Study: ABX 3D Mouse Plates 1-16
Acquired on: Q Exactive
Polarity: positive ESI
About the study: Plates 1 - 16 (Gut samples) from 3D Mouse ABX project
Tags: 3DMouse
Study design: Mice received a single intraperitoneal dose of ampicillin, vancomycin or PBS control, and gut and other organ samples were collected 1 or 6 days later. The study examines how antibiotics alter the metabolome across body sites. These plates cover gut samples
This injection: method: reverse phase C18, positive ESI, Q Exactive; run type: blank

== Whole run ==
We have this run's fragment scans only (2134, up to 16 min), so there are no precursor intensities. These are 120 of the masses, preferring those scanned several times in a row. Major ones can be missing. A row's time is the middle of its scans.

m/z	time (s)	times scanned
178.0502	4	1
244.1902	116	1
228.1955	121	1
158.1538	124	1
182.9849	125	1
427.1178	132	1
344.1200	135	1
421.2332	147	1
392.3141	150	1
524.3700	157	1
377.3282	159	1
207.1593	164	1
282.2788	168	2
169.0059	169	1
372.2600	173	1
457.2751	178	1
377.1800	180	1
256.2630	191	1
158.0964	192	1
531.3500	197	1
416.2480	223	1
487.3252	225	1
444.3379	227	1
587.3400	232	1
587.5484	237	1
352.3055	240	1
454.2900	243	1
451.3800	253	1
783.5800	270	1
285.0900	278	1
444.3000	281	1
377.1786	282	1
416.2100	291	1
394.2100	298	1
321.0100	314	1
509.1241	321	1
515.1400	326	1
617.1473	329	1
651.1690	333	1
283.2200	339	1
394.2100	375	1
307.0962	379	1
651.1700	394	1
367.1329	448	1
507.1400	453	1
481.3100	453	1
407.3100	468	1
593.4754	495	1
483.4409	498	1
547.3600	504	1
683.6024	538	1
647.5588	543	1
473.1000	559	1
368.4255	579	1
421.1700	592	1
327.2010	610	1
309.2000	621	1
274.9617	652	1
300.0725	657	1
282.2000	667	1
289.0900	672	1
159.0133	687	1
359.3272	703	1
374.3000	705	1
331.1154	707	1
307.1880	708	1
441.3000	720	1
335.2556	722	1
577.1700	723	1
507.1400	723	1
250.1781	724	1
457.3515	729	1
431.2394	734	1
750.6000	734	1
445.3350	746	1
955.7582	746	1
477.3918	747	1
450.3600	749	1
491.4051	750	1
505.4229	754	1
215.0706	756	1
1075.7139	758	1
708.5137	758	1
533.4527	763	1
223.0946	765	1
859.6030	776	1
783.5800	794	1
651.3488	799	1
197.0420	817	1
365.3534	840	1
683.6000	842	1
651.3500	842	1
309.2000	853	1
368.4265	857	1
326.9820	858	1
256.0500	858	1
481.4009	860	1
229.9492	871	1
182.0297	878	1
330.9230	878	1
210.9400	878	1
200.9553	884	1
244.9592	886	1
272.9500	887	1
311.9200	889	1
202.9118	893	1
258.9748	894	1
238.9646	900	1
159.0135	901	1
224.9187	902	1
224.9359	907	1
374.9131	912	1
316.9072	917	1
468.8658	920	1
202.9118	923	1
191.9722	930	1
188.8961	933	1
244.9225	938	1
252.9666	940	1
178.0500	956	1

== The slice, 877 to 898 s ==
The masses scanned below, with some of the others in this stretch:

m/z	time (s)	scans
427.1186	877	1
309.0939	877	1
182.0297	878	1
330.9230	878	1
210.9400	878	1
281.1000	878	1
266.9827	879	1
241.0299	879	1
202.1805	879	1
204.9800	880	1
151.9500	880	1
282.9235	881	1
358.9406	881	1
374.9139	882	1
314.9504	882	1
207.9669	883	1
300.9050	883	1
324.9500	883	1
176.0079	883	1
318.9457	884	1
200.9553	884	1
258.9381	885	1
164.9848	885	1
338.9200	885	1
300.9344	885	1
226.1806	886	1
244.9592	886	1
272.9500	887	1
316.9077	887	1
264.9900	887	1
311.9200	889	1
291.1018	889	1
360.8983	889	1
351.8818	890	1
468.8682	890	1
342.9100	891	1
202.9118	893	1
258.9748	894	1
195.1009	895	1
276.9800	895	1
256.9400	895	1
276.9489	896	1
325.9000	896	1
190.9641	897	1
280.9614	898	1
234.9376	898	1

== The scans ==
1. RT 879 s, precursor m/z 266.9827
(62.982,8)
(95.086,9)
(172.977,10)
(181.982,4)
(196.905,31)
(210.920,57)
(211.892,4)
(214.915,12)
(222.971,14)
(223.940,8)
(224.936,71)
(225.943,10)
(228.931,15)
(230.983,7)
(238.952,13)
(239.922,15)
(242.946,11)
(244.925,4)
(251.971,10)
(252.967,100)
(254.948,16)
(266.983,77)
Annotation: Likely inorganic or metal-containing ion.

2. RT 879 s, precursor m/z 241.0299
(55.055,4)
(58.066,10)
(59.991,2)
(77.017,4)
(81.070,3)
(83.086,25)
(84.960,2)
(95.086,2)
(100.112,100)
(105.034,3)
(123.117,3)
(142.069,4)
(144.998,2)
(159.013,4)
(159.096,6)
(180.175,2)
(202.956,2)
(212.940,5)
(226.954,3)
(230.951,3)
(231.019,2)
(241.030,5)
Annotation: Not annotated.

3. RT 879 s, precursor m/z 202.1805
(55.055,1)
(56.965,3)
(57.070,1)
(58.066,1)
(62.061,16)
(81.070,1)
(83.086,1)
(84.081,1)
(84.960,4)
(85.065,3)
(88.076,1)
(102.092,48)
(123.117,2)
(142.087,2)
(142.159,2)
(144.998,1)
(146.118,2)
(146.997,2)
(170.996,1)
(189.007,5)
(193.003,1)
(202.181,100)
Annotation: Neutral formula C11H23NO2 ([M+H]+); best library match 4-Hydroxy-1-(2-hydroxyethyl)-2,2,6,6-tetramethylpiperidine, SMILES C1(O)CC(C)(C)N(CCO)C(C)(C)C1.
Peak formulas, by exact mass: 55.055 C4H7+; 57.070 C4H9+; 58.066 C3H8N+; 62.061 C2H8NO+; 81.070 C6H9+; 83.086 C6H11+; 84.081 C5H10N+ tetrahydropyridinium (piperidine type); 85.065 C5H9O+; 88.076 C4H10NO+; 102.092 C5H12NO+; 123.117 C9H15+; 146.118 C7H16NO2+ (loss of C4H8); 202.181 precursor

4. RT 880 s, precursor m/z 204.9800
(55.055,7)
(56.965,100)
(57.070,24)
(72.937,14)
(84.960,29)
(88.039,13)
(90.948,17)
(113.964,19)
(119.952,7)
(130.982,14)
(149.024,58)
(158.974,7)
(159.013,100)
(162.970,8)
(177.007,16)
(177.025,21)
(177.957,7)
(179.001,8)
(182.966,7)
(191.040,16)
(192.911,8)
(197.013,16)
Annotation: Neutral losses: C5H8O4 to 72.937.

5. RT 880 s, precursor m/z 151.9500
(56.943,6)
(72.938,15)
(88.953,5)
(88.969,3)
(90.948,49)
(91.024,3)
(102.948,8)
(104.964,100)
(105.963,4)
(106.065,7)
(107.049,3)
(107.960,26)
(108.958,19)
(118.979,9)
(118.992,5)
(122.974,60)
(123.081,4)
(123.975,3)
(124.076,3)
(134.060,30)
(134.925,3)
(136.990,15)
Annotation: Likely inorganic or metal-containing ion.

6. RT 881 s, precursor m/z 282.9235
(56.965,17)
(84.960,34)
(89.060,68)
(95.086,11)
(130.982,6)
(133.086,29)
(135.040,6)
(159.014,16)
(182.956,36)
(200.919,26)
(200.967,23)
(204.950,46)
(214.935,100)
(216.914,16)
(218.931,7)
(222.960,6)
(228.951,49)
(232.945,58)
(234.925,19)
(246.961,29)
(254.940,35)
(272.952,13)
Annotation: Tentative composition C7H6BrN2NaO2P+.

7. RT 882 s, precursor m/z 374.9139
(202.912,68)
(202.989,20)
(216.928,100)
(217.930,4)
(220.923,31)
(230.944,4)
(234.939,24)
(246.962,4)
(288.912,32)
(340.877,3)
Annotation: Likely inorganic or metal-containing ion.

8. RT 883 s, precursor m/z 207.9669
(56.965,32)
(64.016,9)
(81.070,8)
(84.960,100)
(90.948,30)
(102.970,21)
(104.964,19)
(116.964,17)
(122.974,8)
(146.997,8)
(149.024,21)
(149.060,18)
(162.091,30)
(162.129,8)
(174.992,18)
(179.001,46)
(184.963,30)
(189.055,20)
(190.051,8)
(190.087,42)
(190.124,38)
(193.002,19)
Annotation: Unassigned.

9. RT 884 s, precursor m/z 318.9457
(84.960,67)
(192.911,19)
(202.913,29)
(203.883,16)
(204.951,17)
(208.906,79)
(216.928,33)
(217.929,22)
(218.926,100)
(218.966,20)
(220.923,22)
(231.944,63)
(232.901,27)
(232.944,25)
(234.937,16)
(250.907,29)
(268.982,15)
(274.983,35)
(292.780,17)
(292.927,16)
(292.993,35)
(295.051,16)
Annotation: Not annotated.

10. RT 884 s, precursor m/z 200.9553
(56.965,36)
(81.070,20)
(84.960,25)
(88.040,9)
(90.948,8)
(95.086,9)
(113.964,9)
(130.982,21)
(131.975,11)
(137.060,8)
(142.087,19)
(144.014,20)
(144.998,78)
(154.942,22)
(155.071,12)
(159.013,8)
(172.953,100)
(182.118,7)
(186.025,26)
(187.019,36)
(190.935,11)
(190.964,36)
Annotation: Unknown.

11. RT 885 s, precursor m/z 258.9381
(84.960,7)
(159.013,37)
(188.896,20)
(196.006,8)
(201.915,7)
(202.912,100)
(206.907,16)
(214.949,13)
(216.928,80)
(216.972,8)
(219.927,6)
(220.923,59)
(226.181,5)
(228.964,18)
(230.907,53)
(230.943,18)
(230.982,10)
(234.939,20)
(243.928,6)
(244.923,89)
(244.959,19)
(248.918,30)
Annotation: Likely inorganic or metal-containing ion.

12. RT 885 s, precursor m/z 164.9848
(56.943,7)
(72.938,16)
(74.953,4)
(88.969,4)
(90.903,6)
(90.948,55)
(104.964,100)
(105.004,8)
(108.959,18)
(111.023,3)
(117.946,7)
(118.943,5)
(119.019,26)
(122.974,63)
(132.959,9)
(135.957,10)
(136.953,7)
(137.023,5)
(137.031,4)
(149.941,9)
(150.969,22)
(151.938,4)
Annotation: Likely inorganic or metal-containing ion.

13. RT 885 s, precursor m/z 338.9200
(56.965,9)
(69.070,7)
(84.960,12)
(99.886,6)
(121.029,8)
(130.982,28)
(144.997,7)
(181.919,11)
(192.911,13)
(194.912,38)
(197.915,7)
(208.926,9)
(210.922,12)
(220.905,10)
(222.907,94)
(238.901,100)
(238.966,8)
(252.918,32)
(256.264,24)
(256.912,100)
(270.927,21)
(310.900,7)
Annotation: Fragments with one fitting formula: 69.070 C5H9+.

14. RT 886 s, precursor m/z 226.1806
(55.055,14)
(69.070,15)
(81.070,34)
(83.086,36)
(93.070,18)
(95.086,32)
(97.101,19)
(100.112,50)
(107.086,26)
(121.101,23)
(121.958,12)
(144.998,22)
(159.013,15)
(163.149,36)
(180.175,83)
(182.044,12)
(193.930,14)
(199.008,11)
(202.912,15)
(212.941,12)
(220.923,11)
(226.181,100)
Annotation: Ion formula C13H24NO2+; adduct and structure open.
Peak formulas, by exact mass: 55.055 C4H7+; 69.070 C5H9+; 81.070 C6H9+; 83.086 C6H11+; 93.070 C7H9+; 95.086 C7H11+; 97.101 C7H13+; 100.112 C6H14N+; 107.086 C8H11+; 121.101 C9H13+; 163.149 C12H19+ (loss of CH5NO2); 180.175 C12H22N+ (loss of CH2O2); 226.181 precursor

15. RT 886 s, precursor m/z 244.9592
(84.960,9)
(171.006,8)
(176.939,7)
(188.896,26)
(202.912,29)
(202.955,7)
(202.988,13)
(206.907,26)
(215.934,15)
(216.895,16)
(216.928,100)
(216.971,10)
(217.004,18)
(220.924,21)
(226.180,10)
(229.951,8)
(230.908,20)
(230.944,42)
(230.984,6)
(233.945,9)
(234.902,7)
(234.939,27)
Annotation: Neutral losses: C2H4 to 216.928, C3H6 to 202.912, C4H8 to 188.896.

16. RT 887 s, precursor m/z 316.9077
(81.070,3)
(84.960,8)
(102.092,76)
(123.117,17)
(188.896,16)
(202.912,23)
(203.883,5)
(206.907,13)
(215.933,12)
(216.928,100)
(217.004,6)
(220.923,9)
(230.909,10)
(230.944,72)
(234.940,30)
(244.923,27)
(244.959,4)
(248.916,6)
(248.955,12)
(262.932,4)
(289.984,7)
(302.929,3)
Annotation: Likely inorganic or metal-containing ion.

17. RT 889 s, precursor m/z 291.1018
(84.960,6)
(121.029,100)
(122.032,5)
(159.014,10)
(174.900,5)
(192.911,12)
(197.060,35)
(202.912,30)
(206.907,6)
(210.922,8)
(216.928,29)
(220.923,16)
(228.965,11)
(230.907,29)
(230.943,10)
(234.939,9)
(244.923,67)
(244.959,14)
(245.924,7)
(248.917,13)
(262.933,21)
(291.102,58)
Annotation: Tentative composition C19H15O3+. Some main peaks are unassigned, so the spectrum may be mixed.

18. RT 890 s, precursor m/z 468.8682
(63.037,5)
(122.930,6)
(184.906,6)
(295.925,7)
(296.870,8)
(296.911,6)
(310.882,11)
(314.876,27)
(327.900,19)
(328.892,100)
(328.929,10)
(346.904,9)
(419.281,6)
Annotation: Likely inorganic or metal-containing ion.

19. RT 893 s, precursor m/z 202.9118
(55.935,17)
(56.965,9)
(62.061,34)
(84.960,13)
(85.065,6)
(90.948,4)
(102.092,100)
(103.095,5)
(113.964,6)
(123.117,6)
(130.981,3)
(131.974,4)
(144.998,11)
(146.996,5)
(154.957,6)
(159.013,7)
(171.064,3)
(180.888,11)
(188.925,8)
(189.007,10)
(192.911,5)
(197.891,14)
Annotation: Likely inorganic or metal-containing ion.

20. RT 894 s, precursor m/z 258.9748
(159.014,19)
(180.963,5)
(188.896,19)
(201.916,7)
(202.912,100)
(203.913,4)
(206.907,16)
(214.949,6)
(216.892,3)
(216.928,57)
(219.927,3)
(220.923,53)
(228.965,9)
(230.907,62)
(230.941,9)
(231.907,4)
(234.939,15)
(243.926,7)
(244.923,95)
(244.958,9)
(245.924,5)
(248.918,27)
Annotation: Neutral losses: C3H6 to 216.928, C4H8 to 202.912.

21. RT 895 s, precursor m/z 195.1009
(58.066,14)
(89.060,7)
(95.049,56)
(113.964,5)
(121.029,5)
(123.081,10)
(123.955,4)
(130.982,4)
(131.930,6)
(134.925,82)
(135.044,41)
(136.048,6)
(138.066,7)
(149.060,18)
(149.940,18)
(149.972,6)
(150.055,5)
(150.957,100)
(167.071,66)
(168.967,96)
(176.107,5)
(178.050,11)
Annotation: Neutral losses: C2H4 to 167.071, C2H6O to 149.060. Fragments with one fitting formula: 138.066 C6H8N3O+, 89.060 C4H9O2+, 58.066 C3H8N+.

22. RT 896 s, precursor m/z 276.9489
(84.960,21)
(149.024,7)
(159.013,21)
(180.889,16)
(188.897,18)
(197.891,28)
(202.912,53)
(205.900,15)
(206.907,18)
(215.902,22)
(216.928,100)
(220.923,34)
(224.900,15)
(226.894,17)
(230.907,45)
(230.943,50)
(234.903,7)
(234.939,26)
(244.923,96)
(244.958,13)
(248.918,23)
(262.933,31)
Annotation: Tentative composition C10H7Cl2O3S+.
Peak formulas, by exact mass: 149.024 C8H5O3+; 216.928 C8H3Cl2OS+ (loss of C2H4O2); 220.923 C7H3Cl2O2S+ (loss of C3H4O); 230.943 C9H5Cl2OS+ (loss of CH2O2); 234.939 C8H5Cl2O2S+ (loss of C2H2O); 244.923 C9H3Cl2O2S+ (loss of CH4O); 248.918 C8H3Cl2O3S+ (loss of C2H4); 262.933 C9H5Cl2O3S+ (loss of CH2)

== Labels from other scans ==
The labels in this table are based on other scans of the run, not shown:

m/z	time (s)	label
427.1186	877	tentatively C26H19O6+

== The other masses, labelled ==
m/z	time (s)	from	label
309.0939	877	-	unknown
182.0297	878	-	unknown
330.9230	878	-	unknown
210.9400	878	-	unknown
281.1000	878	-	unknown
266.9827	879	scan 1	probably an inorganic or metal-containing ion
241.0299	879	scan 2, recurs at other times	unknown (perhaps background, or a peak's tail)
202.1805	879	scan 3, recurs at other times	putatively 4-Hydroxy-1-(2-hydroxyethyl)-2,2,6,6-tetramethylpiperidine, C11H23NO2 [M+H]+, usually a lab contaminant (perhaps background, or a peak's tail)
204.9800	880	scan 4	unknown
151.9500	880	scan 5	probably an inorganic or metal-containing ion
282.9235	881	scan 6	tentatively C7H6BrN2NaO2P+
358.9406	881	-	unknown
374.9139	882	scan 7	probably an inorganic or metal-containing ion
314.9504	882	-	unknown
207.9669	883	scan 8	unknown
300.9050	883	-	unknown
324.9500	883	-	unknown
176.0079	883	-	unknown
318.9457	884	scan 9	unknown
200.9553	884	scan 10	unknown
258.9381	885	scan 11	probably an inorganic or metal-containing ion
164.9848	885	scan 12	probably an inorganic or metal-containing ion
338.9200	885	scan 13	unknown
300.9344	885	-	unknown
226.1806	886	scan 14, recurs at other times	C13H24NO2+ (perhaps background, or a peak's tail)
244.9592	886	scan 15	unknown
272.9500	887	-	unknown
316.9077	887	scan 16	probably an inorganic or metal-containing ion
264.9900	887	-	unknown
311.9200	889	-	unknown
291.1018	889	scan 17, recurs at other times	tentatively C19H15O3+ (the spectrum may be mixed) (perhaps background, or a peak's tail)
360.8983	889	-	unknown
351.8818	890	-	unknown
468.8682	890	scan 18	probably an inorganic or metal-containing ion
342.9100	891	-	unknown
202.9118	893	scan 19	probably an inorganic or metal-containing ion
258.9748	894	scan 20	unknown
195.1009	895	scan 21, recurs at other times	unknown (perhaps background, or a peak's tail)
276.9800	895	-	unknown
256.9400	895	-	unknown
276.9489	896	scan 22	tentatively C10H7Cl2O3S+
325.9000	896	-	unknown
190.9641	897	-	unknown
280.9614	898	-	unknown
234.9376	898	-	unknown